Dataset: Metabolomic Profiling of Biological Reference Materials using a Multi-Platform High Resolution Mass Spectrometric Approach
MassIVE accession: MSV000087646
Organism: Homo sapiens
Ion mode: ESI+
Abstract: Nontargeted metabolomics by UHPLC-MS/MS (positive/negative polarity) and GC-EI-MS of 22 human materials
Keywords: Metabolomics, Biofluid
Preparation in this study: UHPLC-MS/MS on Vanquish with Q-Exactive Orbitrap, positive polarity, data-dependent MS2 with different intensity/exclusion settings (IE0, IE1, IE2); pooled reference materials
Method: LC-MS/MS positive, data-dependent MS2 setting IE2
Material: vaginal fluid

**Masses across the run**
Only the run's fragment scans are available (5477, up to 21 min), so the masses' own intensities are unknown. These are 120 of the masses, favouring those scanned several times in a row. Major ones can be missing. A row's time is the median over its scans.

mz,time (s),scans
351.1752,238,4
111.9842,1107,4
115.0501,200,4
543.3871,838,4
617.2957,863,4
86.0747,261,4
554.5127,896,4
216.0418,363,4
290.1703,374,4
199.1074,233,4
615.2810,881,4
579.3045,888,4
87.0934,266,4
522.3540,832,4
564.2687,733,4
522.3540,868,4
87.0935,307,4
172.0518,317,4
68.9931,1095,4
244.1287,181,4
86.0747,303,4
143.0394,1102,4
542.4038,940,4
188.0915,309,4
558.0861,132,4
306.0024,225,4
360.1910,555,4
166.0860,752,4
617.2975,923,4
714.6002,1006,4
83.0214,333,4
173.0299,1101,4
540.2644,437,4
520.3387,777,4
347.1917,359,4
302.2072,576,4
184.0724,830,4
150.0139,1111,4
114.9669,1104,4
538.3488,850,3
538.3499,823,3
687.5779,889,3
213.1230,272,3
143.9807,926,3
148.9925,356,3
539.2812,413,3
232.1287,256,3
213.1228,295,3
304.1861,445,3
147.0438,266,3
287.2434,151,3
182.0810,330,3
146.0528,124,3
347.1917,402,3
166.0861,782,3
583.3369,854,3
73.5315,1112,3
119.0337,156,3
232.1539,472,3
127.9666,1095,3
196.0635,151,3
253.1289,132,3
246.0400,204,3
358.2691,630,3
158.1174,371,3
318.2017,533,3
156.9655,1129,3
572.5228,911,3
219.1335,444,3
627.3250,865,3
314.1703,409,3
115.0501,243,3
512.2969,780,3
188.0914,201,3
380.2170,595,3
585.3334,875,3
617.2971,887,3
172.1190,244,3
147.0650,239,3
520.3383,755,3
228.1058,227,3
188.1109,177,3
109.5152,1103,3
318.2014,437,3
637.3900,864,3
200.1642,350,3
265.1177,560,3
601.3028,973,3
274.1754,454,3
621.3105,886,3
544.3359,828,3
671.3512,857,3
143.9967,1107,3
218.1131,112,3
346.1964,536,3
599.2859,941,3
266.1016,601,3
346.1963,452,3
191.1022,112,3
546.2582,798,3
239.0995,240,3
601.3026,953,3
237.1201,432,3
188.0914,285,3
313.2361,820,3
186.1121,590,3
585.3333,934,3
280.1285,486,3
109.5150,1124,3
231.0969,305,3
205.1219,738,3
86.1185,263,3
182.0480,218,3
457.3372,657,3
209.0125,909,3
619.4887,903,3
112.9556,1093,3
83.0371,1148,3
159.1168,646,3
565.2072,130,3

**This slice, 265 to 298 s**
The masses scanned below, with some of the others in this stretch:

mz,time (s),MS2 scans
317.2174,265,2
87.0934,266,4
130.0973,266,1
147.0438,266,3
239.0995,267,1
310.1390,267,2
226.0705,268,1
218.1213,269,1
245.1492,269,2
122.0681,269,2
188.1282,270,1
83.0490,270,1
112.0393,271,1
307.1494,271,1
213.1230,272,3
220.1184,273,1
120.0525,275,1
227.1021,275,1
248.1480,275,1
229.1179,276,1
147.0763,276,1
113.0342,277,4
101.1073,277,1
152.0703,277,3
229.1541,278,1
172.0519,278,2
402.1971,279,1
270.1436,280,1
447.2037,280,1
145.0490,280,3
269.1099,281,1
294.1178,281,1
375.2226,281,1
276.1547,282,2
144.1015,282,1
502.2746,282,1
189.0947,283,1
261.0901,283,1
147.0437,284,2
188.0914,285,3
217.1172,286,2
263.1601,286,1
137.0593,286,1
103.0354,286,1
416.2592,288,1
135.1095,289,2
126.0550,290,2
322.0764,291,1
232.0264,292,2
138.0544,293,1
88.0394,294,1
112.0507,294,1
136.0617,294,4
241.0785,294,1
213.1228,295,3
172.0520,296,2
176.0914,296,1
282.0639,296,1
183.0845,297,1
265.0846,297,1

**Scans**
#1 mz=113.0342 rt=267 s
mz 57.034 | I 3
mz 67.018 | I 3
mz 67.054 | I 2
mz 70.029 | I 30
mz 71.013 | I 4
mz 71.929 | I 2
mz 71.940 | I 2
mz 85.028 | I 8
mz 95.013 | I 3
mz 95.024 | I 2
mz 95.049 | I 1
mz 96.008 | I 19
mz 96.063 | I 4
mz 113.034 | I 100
Likely formula C4H4N2O2 ([M+H]+, ion C4H5N2O2+).
Fragment ions: 113.034: precursor | 96.008: C4H2NO2+ loss of NH3 | 95.024: C4H3N2O+ loss of H2O | 71.013: C3H3O2+ loss of CH2N2 | 70.029: C3H4NO+ loss of HNCO | 57.034: C3H5O+ loss of CN2O

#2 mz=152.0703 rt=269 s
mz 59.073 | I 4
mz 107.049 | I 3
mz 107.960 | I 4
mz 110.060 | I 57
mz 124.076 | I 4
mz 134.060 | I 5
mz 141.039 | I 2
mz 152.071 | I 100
The ion is C8H10NO2+.
Fragment ions: 152.071: precursor | 134.060: C8H8NO+ loss of H2O | 124.076: C7H10NO+ loss of CO | 110.060: C6H8NO+ loss of C2H2O | 107.049: C7H7O+ loss of CH3NO

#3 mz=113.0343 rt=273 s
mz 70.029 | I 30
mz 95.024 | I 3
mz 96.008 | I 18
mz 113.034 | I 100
[M+H]+ of C4H4N2O2, probably Uracil, O=c1cc[nH]c(=O)[nH]1. Class: Diazines.
Possible structures for C4H4N2O2 [M+H]+ (probability): Uracil, O=c1cc[nH]c(=O)[nH]1, p=0.80 | not listed, p=0.20
Fragment ions: 113.034: precursor | 96.008: C4H2NO2+ loss of NH3 | 95.024: C4H3N2O+ loss of H2O | 70.029: C3H4NO+ loss of HNCO

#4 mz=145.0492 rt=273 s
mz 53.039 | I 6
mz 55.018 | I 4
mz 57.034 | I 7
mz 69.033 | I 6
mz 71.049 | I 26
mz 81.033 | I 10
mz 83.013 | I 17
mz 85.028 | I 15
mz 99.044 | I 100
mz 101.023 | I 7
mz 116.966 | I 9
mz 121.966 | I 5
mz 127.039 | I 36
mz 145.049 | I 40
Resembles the [M+H-H2O]+ spectrum of Monomethyl glutaric acid (COC(=O)CCCC(=O)O, m/z 129.0546); the precursor differs by +O. Ion formula C6H9O4+. Treat the relationship as a lead only.
Fragment ions: 145.049: precursor | 127.039: C6H7O3+ loss of H2O | 101.023: C4H5O3+ loss of C2H4O | 99.044: C5H7O2+ loss of CH2O2 | 85.028: C4H5O2+ loss of C2H4O2 | 81.033: C5H5O+ loss of CH2O2 + H2O | 71.049: C4H7O+ loss of C2H2O3 | 69.033: C4H5O+ loss of C2H4O3 | 57.034: C3H5O+ loss of C3H4O3 | 55.018: C3H3O+ loss of C3H6O3 | 53.039: C4H5+ loss of C2H4O4

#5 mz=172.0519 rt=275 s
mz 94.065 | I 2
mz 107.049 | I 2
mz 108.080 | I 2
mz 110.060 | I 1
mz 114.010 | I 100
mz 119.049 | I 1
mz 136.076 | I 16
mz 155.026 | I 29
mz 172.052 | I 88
Likely formula C8H10ClNO ([M+H]+, ion C8H11ClNO+).
Fragment ions: 172.052: precursor | 155.026: C8H8ClO+ loss of NH3 | 136.076: C8H10NO+ loss of HCl | 114.010: C5H5ClN+ loss of C3H6O

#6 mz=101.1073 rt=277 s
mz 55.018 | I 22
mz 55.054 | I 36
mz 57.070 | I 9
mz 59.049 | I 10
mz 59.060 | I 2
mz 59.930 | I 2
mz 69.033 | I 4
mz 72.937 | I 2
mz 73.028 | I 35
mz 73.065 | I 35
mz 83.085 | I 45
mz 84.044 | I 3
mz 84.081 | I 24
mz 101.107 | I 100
Likely formula C5H12N2 ([M+H]+, ion C5H13N2+).

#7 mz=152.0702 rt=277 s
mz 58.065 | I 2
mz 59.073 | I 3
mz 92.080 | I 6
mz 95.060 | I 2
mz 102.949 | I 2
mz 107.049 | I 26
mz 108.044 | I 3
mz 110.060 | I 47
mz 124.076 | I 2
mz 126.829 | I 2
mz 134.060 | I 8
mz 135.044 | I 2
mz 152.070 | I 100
The ion is C8H10NO2+.
Fragment ions: 152.070: precursor | 135.044: C8H7O2+ loss of NH3 | 134.060: C8H8NO+ loss of H2O | 124.076: C7H10NO+ loss of CO | 110.060: C6H8NO+ loss of C2H2O | 108.044: C6H6NO+ loss of C2H4O | 107.049: C7H7O+ loss of CH3NO

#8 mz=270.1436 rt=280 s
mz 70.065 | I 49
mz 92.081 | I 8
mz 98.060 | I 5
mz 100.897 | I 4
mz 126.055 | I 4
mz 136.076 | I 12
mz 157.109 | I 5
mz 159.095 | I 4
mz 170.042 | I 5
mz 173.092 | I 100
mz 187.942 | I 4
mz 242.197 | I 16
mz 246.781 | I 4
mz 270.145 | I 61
[M+H]+ of C12H19N3O4; a weak lead is Pro-Pro-Gly, O=C(O)CNC(=O)C1CCCN1C(=O)C1CCCN1 or something close to it. Class: Carboxylic acids and derivatives.
Possible structures for C12H19N3O4 [M+H]+ (probability): Pro-Pro-Gly, O=C(O)CNC(=O)C1CCCN1C(=O)C1CCCN1, p=0.35 | not listed, p=0.65
Fragment ions: 270.145: precursor | 173.092: C7H13N2O3+ loss of C5H7NO | 136.076: C8H10NO+ | 126.055: C6H8NO2+ | 98.060: C5H8NO+ | 70.065: C4H8N+

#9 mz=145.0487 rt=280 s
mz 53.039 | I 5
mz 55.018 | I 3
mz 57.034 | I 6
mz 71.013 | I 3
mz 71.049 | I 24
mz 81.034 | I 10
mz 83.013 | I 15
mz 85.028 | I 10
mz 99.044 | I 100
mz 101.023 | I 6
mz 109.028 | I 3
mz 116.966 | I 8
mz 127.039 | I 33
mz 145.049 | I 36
The ion is C6H9O4+.
Fragment ions: 145.049: precursor | 127.039: C6H7O3+ loss of H2O | 101.023: C4H5O3+ loss of C2H4O | 99.044: C5H7O2+ loss of CH2O2 | 85.028: C4H5O2+ loss of C2H4O2 | 83.013: C4H3O2+ loss of C2H6O2 | 81.034: C5H5O+ loss of CH2O2 + H2O | 71.049: C4H7O+ loss of C2H2O3 | 57.034: C3H5O+ loss of C3H4O3 | 53.039: C4H5+ loss of C2H4O4

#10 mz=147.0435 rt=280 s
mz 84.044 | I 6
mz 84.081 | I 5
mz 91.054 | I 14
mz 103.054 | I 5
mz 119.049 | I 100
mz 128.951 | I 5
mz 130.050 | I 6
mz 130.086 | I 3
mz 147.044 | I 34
The ion is C9H7O2+.
Fragment ions: 147.044: precursor | 119.049: C8H7O+ loss of CO | 103.054: C8H7+ loss of CO2 | 91.054: C7H7+ loss of C2O2

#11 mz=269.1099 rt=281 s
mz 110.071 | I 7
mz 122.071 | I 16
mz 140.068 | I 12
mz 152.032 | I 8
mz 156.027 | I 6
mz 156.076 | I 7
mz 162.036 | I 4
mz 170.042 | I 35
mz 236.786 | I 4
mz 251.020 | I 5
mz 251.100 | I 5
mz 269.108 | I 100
Losses from the precursor: H2O to 251.100, C5H7NO3 to 140.068. Fragments with one fitting formula: 122.071 C6H8N3+, 110.071 C5H8N3+.

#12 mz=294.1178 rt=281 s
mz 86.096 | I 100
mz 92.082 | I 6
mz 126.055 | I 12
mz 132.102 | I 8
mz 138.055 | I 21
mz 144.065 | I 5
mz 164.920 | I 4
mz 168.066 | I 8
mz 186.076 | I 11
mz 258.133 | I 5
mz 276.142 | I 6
Likely formula C11H19NO8 ([M+H]+, ion C11H20NO8+). Class: Organooxygen compounds.
Fragment ions: 186.076: C8H12NO4+ | 168.066: C8H10NO3+ | 144.065: C6H10NO3+ | 138.055: C7H8NO2+ | 132.102: C6H14NO2+ | 126.055: C6H8NO2+ | 86.096: C5H12N+

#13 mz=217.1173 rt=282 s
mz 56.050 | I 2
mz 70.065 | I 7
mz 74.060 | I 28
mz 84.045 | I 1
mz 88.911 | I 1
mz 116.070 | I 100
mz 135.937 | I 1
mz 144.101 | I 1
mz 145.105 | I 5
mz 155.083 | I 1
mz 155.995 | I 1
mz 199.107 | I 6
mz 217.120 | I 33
[M+H]+ of C9H16N2O4. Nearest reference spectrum H-thr-pro-oh, CC(O)C(N)C(=O)N1CCCC1C(=O)O; the fit is partial, so an isomer is as likely. Compound class: Carboxylic acids and derivatives.
Fragment ions: 217.120: precursor | 199.107: C9H15N2O3+ loss of H2O | 116.070: C5H10NO2+ | 84.045: C4H6NO+ | 74.060: C3H8NO+ | 70.065: C4H8N+ | 56.050: C3H6N+

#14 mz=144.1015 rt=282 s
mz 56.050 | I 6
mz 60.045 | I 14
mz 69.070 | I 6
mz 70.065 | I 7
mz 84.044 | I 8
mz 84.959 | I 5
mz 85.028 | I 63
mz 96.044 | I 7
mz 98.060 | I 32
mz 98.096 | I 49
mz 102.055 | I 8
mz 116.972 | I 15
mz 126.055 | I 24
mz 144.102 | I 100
The ion is C7H14NO2+.
Fragment ions: 144.102: precursor | 102.055: C4H8NO2+ loss of C3H6 | 98.096: C6H12N+ loss of CH2O2 | 98.060: C5H8NO+ loss of C2H6O | 96.044: C5H6NO+ | 85.028: C4H5O2+ loss of C3H9N | 84.044: C4H6NO+ loss of C3H8O | 70.065: C4H8N+ loss of C3H6O2 | 69.070: C5H9+ loss of C2H5NO2 | 60.045: C2H6NO+ loss of C5H8O | 56.050: C3H6N+ loss of C4H8O2

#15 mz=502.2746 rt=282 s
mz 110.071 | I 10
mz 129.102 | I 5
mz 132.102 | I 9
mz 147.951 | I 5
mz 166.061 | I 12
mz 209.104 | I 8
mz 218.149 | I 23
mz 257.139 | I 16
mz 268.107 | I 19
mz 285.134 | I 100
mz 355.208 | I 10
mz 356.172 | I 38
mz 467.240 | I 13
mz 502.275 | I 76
Fragments with one fitting formula: 132.102 C6H14NO2+, 129.102 C6H13N2O+, 110.071 C5H8N3+.

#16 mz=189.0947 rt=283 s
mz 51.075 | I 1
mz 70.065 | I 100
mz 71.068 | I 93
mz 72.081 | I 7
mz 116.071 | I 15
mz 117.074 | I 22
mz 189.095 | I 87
The ion is C8H14NO4+. What was isolated is the M+1 isotope of that ion.

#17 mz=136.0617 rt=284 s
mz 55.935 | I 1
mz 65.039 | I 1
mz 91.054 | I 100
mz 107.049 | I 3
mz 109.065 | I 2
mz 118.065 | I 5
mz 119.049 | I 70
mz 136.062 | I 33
The ion is C5H6N5+. Much of the strong signal is not assigned to this ion.

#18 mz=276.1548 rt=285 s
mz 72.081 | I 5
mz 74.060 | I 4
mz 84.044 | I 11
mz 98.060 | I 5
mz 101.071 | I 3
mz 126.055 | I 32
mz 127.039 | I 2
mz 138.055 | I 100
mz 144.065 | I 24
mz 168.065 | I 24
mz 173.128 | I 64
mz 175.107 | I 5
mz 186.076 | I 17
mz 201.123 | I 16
Likely formula C11H21N3O5 ([M+H]+, ion C11H22N3O5+).
Fragment ions: 201.123: C9H17N2O3+ loss of C2H5NO2 | 186.076: C8H12NO4+ loss of C3H10N2O | 175.107: C7H15N2O3+ | 173.128: C8H17N2O2+ | 168.065: C8H10NO3+ | 144.065: C6H10NO3+ | 138.055: C7H8NO2+ | 126.055: C6H8NO2+ | 98.060: C5H8NO+ | 84.044: C4H6NO+ | 74.060: C3H8NO+ | 72.081: C4H10N+

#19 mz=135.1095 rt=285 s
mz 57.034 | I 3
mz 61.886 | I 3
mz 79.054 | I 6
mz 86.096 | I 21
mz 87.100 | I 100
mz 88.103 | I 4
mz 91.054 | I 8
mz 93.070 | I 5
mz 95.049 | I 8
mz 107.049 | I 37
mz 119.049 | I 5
Unassigned.

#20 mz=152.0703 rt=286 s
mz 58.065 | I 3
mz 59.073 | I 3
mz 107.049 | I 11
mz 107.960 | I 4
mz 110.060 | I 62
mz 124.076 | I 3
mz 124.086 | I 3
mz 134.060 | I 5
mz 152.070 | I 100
The ion is C8H10NO2+.
Fragment ions: 152.070: precursor | 134.060: C8H8NO+ loss of H2O | 124.076: C7H10NO+ loss of CO | 110.060: C6H8NO+ loss of C2H2O | 107.049: C7H7O+ loss of CH3NO

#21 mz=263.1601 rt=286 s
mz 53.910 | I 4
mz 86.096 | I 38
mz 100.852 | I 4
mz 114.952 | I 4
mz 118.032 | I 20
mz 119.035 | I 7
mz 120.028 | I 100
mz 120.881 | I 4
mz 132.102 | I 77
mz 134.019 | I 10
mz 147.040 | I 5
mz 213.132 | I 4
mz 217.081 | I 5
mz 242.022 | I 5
Fragments with one fitting formula: 132.102 C6H14NO2+, 86.096 C5H12N+.

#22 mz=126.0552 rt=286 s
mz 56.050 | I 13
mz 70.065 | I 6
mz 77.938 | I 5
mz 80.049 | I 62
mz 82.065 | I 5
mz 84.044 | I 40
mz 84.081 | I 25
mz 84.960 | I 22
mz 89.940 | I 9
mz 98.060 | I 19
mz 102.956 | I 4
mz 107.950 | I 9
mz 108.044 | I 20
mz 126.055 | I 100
The ion is C6H8NO2+.
Fragment ions: 126.055: precursor | 108.044: C6H6NO+ loss of H2O | 98.060: C5H8NO+ loss of CO | 84.044: C4H6NO+ loss of C2H2O | 82.065: C5H8N+ loss of CO2 | 80.049: C5H6N+ loss of CH2O2 | 70.065: C4H8N+ loss of C2O2 | 56.050: C3H6N+ loss of C3H2O2

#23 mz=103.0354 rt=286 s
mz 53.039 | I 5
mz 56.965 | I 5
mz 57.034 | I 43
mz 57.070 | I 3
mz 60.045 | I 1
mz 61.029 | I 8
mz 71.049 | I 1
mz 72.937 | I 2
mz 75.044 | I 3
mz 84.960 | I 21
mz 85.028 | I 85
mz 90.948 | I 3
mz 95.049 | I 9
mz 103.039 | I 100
Unassigned.

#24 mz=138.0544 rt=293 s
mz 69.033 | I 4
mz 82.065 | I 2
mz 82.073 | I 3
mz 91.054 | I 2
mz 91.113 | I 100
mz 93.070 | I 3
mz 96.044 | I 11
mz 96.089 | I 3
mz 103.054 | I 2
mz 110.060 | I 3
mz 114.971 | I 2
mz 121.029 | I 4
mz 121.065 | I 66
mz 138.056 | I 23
The ion is C7H8NO2+. This scan alone may not settle the call. Much of the strong signal is not assigned to this ion.

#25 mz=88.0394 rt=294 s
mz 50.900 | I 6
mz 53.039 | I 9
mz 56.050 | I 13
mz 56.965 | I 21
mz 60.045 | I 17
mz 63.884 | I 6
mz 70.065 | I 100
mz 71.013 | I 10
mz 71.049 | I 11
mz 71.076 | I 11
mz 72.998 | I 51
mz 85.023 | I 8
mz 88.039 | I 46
Likely formula C3H5NO2 ([M+H]+, ion C3H6NO2+).

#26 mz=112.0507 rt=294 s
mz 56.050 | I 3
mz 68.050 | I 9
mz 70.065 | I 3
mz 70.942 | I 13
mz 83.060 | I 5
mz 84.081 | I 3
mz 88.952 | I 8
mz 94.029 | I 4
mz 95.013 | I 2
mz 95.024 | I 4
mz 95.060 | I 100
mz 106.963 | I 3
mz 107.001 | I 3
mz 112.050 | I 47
Likely formula C4H5N3O ([M+H]+, ion C4H6N3O+). Much of the strong signal is not assigned to this ion.

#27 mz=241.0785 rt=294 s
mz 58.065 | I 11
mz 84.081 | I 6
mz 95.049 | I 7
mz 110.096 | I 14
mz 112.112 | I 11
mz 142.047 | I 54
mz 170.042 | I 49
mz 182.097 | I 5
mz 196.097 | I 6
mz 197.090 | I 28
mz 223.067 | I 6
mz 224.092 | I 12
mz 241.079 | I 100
Losses from the precursor: H2O to 223.067, CO2 to 197.090. Fragments with one fitting formula: 84.081 C5H10N+, 58.065 C3H8N+. Ranked ion formulas (unconfirmed): C8H14N2NaO5+ 0.22.

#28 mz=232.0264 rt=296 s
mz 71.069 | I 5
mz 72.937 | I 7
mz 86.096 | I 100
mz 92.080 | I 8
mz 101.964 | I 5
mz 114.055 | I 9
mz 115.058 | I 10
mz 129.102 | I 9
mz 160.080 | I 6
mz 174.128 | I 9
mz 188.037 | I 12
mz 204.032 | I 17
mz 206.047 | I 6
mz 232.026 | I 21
Losses from the precursor: CO to 204.032, CO2 to 188.037. Fragments with one fitting formula: 114.055 C5H8NO2+.

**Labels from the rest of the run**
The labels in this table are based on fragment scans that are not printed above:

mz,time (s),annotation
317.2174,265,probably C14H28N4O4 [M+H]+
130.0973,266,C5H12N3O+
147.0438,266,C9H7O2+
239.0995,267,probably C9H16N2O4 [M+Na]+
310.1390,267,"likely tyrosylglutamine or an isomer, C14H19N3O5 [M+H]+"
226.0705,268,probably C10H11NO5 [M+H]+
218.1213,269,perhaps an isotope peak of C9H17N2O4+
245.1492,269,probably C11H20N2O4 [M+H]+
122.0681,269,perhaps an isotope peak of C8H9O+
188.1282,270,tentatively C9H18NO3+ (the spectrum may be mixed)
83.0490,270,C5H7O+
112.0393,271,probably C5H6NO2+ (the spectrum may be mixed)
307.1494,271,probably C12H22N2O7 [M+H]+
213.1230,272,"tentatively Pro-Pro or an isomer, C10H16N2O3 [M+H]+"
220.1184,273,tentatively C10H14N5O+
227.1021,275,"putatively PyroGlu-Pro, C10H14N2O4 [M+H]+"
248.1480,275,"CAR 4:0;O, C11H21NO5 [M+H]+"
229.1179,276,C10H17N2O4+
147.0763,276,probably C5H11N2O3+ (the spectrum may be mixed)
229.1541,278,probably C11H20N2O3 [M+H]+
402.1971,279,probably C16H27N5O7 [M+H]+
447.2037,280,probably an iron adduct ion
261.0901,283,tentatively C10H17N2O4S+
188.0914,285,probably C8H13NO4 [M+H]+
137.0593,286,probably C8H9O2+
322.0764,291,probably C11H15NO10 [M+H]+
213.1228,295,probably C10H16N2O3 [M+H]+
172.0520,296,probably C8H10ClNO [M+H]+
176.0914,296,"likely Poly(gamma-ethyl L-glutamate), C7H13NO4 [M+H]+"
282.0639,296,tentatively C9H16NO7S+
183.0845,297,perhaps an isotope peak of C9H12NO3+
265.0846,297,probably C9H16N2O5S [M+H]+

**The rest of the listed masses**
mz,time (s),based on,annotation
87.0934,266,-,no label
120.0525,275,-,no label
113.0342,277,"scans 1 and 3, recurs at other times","likely Uracil, C4H4N2O2 [M+H]+ (perhaps background, or a peak's tail)"
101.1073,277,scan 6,probably C5H12N2 [M+H]+
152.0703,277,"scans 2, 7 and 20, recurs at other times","C8H10NO2+ (perhaps background, or a peak's tail)"
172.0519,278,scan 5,probably C8H10ClNO [M+H]+
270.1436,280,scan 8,"tentatively Pro-Pro-Gly or an isomer, C12H19N3O4 [M+H]+"
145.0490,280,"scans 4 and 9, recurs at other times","C6H9O4+ (perhaps background, or a peak's tail)"
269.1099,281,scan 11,no label
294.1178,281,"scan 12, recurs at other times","probably C11H19NO8 [M+H]+ (perhaps background, or a peak's tail)"
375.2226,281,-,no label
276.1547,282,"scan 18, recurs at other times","probably C11H21N3O5 [M+H]+ (perhaps background, or a peak's tail)"
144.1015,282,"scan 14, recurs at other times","C7H14NO2+ (perhaps background, or a peak's tail)"
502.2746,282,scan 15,no label
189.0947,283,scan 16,perhaps an isotope peak of C8H14NO4+
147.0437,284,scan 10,C9H7O2+
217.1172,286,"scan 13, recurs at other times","tentatively H-thr-pro-oh or an isomer, C9H16N2O4 [M+H]+ (perhaps background, or a peak's tail)"
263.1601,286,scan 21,no label
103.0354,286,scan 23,no label
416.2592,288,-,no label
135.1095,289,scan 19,no label
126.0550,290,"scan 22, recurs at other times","C6H8NO2+ (perhaps background, or a peak's tail)"
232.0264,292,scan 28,no label
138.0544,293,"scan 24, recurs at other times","probably C7H8NO2+ (the spectrum may be mixed) (perhaps background, or a peak's tail)"
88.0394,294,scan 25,probably C3H5NO2 [M+H]+
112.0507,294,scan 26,probably C4H5N3O [M+H]+ (the spectrum may be mixed)
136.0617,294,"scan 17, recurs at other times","probably C5H6N5+ (the spectrum may be mixed) (perhaps background, or a peak's tail)"
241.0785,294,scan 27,no label